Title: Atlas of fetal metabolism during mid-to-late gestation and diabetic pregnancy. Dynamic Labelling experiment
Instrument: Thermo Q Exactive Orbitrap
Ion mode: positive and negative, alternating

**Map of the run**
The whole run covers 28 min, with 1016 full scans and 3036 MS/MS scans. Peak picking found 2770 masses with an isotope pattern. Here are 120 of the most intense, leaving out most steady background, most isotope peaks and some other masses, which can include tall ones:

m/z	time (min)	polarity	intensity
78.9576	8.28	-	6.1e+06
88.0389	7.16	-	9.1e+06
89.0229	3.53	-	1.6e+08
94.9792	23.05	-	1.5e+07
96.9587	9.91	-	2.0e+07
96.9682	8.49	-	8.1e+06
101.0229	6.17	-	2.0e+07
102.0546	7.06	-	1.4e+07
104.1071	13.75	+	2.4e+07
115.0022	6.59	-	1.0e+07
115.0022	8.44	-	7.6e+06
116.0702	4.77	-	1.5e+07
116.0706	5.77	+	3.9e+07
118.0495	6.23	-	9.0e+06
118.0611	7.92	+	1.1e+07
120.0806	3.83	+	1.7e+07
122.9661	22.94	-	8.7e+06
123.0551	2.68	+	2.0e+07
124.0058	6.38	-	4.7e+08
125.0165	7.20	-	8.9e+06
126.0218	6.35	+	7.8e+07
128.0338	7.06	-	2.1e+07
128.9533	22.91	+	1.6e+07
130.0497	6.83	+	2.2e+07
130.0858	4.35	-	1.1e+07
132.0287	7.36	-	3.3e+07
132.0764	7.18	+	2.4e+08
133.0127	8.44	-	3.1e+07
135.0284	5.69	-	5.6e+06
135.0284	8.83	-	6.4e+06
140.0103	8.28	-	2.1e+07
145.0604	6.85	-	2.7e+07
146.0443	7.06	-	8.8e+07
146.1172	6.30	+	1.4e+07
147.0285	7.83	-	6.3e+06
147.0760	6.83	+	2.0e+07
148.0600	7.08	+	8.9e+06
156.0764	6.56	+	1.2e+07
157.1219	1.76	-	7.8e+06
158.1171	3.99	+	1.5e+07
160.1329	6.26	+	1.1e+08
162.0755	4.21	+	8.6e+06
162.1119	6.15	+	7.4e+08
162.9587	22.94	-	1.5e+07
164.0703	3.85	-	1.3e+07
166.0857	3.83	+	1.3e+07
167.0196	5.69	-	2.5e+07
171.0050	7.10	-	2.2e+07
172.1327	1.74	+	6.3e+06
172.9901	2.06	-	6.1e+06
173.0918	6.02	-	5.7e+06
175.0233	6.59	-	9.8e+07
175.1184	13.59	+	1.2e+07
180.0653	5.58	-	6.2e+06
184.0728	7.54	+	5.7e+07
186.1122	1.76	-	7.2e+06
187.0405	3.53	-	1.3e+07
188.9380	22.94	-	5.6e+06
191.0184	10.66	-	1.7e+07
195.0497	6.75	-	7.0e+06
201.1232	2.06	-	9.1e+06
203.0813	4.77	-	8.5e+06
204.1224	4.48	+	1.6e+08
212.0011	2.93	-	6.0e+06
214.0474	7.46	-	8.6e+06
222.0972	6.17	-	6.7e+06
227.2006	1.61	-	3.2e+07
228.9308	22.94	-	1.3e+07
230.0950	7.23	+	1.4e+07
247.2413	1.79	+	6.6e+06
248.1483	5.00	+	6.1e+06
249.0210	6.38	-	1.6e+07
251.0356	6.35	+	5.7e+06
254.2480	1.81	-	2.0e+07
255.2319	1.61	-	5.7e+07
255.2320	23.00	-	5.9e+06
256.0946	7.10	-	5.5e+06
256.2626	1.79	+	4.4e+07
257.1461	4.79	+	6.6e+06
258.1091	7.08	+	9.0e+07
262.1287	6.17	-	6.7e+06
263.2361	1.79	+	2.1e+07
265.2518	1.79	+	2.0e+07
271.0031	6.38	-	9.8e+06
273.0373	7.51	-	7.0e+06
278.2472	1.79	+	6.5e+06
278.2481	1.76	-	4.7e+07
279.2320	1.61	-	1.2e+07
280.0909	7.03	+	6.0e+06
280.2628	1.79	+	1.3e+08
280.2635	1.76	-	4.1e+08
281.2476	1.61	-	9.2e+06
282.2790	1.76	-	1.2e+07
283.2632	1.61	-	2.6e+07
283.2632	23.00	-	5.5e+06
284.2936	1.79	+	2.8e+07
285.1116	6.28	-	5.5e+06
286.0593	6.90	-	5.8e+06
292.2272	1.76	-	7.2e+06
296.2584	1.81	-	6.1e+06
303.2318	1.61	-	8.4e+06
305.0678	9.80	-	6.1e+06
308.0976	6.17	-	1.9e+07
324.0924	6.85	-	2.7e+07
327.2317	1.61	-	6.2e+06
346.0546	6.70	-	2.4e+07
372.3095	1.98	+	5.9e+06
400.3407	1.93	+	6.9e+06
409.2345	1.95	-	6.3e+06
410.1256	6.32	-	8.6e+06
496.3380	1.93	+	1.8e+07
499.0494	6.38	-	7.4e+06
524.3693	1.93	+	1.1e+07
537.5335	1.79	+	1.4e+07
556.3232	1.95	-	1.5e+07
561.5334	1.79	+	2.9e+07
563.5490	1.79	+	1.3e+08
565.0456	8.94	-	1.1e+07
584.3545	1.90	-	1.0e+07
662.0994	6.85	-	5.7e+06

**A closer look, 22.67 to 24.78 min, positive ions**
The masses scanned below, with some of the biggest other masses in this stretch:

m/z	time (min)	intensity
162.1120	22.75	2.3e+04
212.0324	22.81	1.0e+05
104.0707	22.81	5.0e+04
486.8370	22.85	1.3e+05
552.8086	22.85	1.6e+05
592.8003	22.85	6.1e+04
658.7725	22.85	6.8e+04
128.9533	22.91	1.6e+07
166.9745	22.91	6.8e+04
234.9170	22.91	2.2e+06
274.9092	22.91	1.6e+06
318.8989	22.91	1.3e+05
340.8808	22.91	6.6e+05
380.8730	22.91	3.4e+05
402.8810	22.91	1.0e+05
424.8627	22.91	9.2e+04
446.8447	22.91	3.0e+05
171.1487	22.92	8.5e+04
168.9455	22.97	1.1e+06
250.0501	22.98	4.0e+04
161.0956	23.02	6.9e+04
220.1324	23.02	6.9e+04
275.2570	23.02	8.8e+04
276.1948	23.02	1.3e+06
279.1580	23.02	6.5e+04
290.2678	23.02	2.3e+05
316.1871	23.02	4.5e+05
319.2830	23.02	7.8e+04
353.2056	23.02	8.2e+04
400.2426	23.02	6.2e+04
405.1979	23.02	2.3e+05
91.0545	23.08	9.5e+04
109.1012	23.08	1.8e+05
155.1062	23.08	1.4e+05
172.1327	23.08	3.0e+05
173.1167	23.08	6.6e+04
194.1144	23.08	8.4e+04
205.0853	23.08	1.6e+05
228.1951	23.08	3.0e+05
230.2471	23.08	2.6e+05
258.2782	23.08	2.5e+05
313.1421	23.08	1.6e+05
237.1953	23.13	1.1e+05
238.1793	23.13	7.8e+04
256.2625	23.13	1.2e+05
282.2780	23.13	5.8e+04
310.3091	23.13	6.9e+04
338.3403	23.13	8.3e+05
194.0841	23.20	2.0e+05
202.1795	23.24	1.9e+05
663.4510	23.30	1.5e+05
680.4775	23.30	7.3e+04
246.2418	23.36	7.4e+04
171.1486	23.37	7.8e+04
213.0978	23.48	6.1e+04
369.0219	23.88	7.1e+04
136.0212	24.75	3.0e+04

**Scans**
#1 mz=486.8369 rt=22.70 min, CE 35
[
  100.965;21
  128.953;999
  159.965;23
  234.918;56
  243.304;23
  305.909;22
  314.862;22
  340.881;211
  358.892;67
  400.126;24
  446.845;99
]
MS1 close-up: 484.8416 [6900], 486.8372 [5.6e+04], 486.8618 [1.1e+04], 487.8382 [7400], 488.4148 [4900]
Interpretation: Likely inorganic or metal-containing ion. Estimated probability 0.80.

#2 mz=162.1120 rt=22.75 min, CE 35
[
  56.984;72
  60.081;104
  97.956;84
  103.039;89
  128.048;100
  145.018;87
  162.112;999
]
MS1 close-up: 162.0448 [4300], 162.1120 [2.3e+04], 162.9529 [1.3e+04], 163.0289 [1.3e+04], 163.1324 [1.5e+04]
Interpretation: Composition C7H16NO3+; not identified further.

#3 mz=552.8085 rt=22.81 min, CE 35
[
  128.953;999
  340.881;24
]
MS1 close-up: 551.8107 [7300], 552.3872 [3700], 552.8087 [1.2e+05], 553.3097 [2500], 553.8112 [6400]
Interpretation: Likely inorganic or metal-containing ion. A better scan would help confirm this. Estimated probability 0.78.

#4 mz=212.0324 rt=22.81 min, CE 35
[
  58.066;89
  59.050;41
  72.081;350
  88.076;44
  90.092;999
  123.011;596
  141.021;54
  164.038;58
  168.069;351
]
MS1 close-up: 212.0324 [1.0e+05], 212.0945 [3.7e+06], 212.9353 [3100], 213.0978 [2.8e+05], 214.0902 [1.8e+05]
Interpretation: Low-mass fragments fit 72.081 C4H10N+, 58.066 C3H8N+. No confident formula. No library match. The spectrum may be mixed.

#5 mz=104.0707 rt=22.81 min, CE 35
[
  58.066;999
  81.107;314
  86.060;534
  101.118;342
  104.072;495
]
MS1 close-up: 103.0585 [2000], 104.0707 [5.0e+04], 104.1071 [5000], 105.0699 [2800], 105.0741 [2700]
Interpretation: Best ion formula, uncertain: C4H10NO2+. Estimated probability 0.81.
Peak formulas, by exact mass: 104.072 precursor; 86.060 C4H8NO+; 58.066 C3H8N+
Candidates for C4H9NO2 [M+H]+, with the chance of each: azetidin-1-ylmethanediol, OC(O)N1CCC1 (0.06); 3-amino-1-hydroxybutan-2-one, CC(N)C(=O)CO (0.04); 1-hydroxy-1-(methylamino)propan-2-one, CNC(O)C(C)=O (0.03); something else (0.87)

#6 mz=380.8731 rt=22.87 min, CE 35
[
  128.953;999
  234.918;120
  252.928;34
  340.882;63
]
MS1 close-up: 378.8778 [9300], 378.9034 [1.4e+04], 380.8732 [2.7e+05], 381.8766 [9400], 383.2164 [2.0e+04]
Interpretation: Likely inorganic or metal-containing ion. Estimated probability 0.80.

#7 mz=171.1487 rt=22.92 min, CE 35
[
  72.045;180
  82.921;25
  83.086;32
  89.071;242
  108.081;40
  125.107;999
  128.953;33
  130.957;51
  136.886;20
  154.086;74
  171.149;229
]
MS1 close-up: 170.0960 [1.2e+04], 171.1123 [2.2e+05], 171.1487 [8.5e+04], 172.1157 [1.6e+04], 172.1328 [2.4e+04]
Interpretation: C9H19N2O+; most likely C9H18N2O as [M+H]+. No structure assigned. Estimated probability 0.81. The spectrum may be mixed.
Peak formulas, by exact mass: 171.149 precursor; 125.107 C7H13N2+; 108.081 C7H10N+; 89.071 C3H9N2O+; 72.045 C3H6NO+

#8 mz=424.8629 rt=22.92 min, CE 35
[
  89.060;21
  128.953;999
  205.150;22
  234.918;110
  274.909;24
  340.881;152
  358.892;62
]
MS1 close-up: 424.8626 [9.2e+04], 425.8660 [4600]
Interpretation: Likely inorganic or metal-containing ion. Estimated probability 0.80.

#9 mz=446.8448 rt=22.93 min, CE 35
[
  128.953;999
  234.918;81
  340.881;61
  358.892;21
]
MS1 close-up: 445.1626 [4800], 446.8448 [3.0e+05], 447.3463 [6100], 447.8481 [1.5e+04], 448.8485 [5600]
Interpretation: Likely inorganic or metal-containing ion. Estimated probability 0.80.

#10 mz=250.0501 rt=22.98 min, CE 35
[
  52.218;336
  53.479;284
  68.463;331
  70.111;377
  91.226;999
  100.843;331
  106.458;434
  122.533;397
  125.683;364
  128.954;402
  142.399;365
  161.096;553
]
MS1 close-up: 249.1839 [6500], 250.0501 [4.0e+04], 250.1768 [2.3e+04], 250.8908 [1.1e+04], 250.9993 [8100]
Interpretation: Composition C7H17KNO4S+; not identified further. This ion alone may not settle the call. Some main peaks are unassigned, so the spectrum may be mixed.

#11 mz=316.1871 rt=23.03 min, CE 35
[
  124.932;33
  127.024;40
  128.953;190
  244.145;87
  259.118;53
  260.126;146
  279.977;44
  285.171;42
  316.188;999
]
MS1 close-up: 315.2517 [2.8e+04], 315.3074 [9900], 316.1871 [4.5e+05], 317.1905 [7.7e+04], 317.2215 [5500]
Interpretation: Best ion formula, uncertain: C17H27NNaO3+. A better scan would help confirm this. Estimated probability 0.88.
Peak formulas, by exact mass: 316.188 precursor; 285.171 C16H24NNaO2+•; 260.126 C13H19NNaO3+; 259.118 C13H18NNaO3+•; 244.145 C16H20O2+•
Candidates for C17H27NO3 [M+Na]+, with the chance of each: Dihydrobunolol, CC(C)(C)NCC(O)COc1cccc2c1CCCC2O (0.27); CC(C)(C)OC(=O)C(N)Cc1ccc(OC(C)(C)C)cc1 (0.03); something else (0.70)

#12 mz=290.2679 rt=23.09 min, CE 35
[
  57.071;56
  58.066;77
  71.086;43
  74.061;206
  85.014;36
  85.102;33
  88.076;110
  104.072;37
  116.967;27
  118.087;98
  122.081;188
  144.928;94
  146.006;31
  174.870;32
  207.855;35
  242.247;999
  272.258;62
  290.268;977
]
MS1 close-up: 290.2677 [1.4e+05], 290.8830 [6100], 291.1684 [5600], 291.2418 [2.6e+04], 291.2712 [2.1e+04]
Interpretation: C16H36NO3+; most likely C16H35NO3 as [M+H]+. No structure assigned. Estimated probability 0.87. Likely class: Organonitrogen compounds.
Peak formulas, by exact mass: 290.268 precursor; 272.258 C16H34NO2+; 242.247 C15H32NO+; 122.081 C4H12NO3+; 118.087 C5H12NO2+; 88.076 C4H10NO+; 74.061 C3H8NO+; 71.086 C5H11+; 58.066 C3H8N+; 57.071 C4H9+
Candidates for C16H35NO3 [M+H]+, with the chance of each: N,N-bis(2-hydroxyethyl)dodecan-1-amine oxide, CCCCCCCCCCCC[N+]([O-])(CCO)CCO (0.49); something else (0.51)

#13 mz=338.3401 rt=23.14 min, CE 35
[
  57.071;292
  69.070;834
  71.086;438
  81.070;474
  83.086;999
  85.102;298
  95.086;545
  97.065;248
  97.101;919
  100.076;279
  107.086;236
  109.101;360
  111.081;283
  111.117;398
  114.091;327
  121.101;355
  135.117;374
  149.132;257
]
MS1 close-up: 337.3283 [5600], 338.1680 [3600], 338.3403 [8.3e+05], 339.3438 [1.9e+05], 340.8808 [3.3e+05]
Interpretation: C22H44NO+; most likely C22H43NO as [M+H]+. No structure assigned. Estimated probability 0.95. Likely class: Fatty Acyls.
Peak formulas, by exact mass: 149.132 C11H17+; 135.117 C10H15+; 121.101 C9H13+; 114.091 C6H12NO+; 111.117 C8H15+; 111.081 C7H11O+; 109.101 C8H13+; 107.086 C8H11+; 100.076 C5H10NO+; 97.101 C7H13+; 97.065 C6H9O+; 95.086 C7H11+; 85.102 C6H13+; 83.086 C6H11+; 81.070 C6H9+; 71.086 C5H11+; 69.070 C5H9+; 57.071 C4H9+

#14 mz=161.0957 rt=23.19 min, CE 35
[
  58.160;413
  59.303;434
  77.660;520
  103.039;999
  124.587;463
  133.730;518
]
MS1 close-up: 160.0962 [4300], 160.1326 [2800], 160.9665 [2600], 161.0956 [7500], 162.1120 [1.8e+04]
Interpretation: Best ion formula, uncertain: C11H13O+. A better scan would help confirm this. Some main peaks are unassigned, so the spectrum may be mixed.

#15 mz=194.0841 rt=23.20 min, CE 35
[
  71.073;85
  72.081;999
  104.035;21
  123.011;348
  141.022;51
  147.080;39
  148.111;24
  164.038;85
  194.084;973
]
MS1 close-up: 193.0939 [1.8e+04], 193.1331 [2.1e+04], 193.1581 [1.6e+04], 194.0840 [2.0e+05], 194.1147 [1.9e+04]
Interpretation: Best ion formula, uncertain: C7H16NO3S+. Estimated probability 0.77.
Peak formulas, by exact mass: 194.084 precursor; 164.038 C5H10NO3S+; 123.011 C3H7O3S+; 72.081 C4H10N+

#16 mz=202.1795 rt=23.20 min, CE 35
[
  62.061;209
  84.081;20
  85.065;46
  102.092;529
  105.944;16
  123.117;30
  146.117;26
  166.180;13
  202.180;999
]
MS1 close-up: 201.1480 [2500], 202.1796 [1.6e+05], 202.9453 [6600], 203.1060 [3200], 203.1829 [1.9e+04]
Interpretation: C11H23NO2, seen as [M+H]+. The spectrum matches 4-Hydroxy-1-(2-hydroxyethyl)-2,2,6,6-tetramethylpiperidine, CC1(C)CC(O)CC(C)(C)N1CCO (MSI level 2).
Peak formulas, by exact mass: 202.180 precursor; 146.117 C7H16NO2+; 123.117 C9H15+; 102.092 C5H12NO+; 85.065 C5H9O+; 84.081 C5H10N+ tetrahydropyridinium (piperidine type); 62.061 C2H8NO+

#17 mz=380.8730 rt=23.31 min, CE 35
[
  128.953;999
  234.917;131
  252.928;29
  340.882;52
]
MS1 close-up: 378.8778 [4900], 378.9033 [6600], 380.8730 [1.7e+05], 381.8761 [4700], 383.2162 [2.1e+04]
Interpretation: Likely inorganic or metal-containing ion. Estimated probability 0.80.

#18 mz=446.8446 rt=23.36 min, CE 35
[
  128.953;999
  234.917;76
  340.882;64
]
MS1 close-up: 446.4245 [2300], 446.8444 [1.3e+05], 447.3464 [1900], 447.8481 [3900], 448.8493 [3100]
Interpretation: Likely inorganic or metal-containing ion. Estimated probability 0.80.

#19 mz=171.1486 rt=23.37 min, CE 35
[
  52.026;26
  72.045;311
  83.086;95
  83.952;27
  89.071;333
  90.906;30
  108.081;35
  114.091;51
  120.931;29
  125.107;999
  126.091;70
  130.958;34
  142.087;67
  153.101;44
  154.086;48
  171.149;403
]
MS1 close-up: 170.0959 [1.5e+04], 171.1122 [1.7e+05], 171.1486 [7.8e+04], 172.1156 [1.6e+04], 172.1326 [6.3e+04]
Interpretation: C9H19N2O+; most likely C9H18N2O as [M+H]+. No structure assigned. Estimated probability 0.80. The spectrum may be mixed.
Peak formulas, by exact mass: 171.149 precursor; 126.091 C7H12NO+; 125.107 C7H13N2+; 114.091 C6H12NO+; 89.071 C3H9N2O+; 83.086 C6H11+; 72.045 C3H6NO+

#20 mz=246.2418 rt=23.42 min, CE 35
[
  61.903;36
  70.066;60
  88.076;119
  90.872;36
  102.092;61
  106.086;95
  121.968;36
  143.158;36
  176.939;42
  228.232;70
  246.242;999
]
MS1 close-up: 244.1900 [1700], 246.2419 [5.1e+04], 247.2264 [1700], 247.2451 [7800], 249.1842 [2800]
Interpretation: Composition C14H32NO2+; not identified further. Estimated probability 1.00.
Peak formulas, by exact mass: 246.242 precursor; 228.232 C14H30NO+

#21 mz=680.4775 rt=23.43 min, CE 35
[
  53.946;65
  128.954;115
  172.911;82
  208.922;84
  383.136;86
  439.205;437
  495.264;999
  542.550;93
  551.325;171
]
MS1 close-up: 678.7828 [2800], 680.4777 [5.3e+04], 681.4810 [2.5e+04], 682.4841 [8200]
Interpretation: [M+NH4]+ of C42H63O4P; a weak lead is Tris(2,4-di-tert-butylphenyl)phosphate, CC(C)(C)c1ccc(OP(=O)(Oc2ccc(C(C)(C)C)cc2C(C)(C)C)Oc2ccc(C(C)(C)C)cc2C(C)(C)C)c(C(C)(C)C)c1 or something close to it. Estimated probability 0.59.
Peak formulas, by exact mass: 551.325 C34H48O4P+; 495.264 C30H40O4P+; 439.205 C26H32O4P+
Candidates for C42H63O4P [M+NH4]+, with the chance of each: Tris(2,4-di-tert-butylphenyl)phosphate, CC(C)(C)c1ccc(OP(=O)(Oc2ccc(C(C)(C)C)cc2C(C)(C)C)Oc2ccc(C(C)(C)C)cc2C(C)(C)C)c(C(C)(C)C)c1 (0.45); tris(3,5-ditert-butylphenyl) phosphate, CC(C)(C)c1cc(OP(=O)(Oc2cc(C(C)(C)C)cc(C(C)(C)C)c2)Oc2cc(C(C)(C)C)cc(C(C)(C)C)c2)cc(C(C)(C)C)c1 (0.03); something else (0.52)

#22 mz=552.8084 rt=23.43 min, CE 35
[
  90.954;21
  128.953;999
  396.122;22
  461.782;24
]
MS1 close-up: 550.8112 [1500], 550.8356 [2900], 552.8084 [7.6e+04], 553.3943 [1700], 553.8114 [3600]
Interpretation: Likely inorganic or metal-containing ion. Estimated probability 0.65.

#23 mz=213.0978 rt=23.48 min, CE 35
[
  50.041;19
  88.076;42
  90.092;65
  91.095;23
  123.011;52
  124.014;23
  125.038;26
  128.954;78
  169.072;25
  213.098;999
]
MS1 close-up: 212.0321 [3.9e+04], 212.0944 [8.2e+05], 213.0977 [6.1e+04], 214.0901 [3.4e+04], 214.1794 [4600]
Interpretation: Composition C7H18NO4S+; not identified further. What was isolated is the M+1 isotope of that ion.

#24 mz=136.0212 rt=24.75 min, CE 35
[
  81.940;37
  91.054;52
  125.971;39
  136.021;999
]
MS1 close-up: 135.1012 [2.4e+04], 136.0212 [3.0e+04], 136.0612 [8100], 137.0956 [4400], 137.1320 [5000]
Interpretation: Best ion formula, uncertain: C7H6NS+.

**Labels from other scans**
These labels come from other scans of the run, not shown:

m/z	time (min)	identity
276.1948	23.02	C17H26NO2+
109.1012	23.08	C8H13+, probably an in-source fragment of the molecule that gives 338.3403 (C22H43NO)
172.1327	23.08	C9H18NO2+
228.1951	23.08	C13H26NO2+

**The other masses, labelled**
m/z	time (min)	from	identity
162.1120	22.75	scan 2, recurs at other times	probably C7H16NO3+ (perhaps background, or a peak's tail)
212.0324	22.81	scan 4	unknown
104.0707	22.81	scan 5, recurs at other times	tentatively C4H10NO2+ (perhaps background, or a peak's tail)
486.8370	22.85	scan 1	probably an inorganic or metal-containing ion
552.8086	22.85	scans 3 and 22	probably an inorganic or metal-containing ion
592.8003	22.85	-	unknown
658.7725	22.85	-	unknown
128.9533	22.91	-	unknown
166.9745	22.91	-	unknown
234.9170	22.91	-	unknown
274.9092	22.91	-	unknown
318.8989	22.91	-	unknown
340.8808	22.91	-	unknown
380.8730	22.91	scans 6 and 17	probably an inorganic or metal-containing ion
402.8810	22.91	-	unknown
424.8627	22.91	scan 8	probably an inorganic or metal-containing ion
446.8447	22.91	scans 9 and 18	probably an inorganic or metal-containing ion
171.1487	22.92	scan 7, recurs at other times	probably C9H18N2O [M+H]+ (the spectrum may be mixed) (perhaps background, or a peak's tail)
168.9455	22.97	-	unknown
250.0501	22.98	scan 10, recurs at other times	probably C7H17KNO4S+ (the spectrum may be mixed) (perhaps background, or a peak's tail)
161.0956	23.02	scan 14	tentatively C11H13O+ (the spectrum may be mixed)
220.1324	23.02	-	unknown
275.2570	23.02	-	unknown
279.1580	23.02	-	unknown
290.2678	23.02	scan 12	probably C16H35NO3 [M+H]+
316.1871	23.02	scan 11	tentatively C17H27NNaO3+
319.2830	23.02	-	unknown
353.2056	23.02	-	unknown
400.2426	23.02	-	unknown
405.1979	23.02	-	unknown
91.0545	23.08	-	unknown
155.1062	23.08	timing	probably [M+H-NH3]+ of the molecule that gives 172.1327 (C9H17NO2)
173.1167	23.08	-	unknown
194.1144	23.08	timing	probably [M+Na]+ of the molecule that gives 172.1327 (C9H17NO2)
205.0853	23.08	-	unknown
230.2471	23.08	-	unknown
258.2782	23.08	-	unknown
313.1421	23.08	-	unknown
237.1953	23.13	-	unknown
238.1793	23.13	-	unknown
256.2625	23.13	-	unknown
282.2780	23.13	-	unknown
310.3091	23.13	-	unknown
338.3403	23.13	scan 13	probably C22H43NO [M+H]+
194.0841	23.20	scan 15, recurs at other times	tentatively C7H16NO3S+ (perhaps background, or a peak's tail)
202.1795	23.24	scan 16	putatively 4-Hydroxy-1-(2-hydroxyethyl)-2,2,6,6-tetramethylpiperidine, C11H23NO2 [M+H]+, usually a lab contaminant
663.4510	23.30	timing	probably [M+H]+ of the molecule that gives 680.4775 (tentatively Tris(2,4-di-tert-butylphenyl)phosphate or an isomer), usually a lab contaminant
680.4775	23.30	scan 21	tentatively Tris(2,4-di-tert-butylphenyl)phosphate or an isomer, C42H63O4P [M+NH4]+, usually a lab contaminant
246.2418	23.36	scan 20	C14H32NO2+
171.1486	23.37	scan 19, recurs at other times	probably C9H18N2O [M+H]+ (the spectrum may be mixed) (perhaps background, or a peak's tail)
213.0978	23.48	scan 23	perhaps an isotope peak of C7H18NO4S+
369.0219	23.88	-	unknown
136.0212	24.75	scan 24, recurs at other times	tentatively C7H6NS+ (perhaps background, or a peak's tail)

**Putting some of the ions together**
- At 23.08 min, 3 masses probably come from one molecule, C9H17NO2: 172.1327 [M+H]+, 194.1144 [M+Na]+ and 155.1062 [M+H-NH3]+.
- At 23.13 min, 2 masses probably come from one molecule, C22H43NO: 338.3403 [M+H]+ and 109.1012 fragment.
- At 23.30 min, 2 masses probably come from one molecule, tentatively Tris(2,4-di-tert-butylphenyl)phosphate or an isomer (C42H63O4P), usually a lab contaminant: 680.4775 [M+NH4]+ and 663.4510 [M+H]+.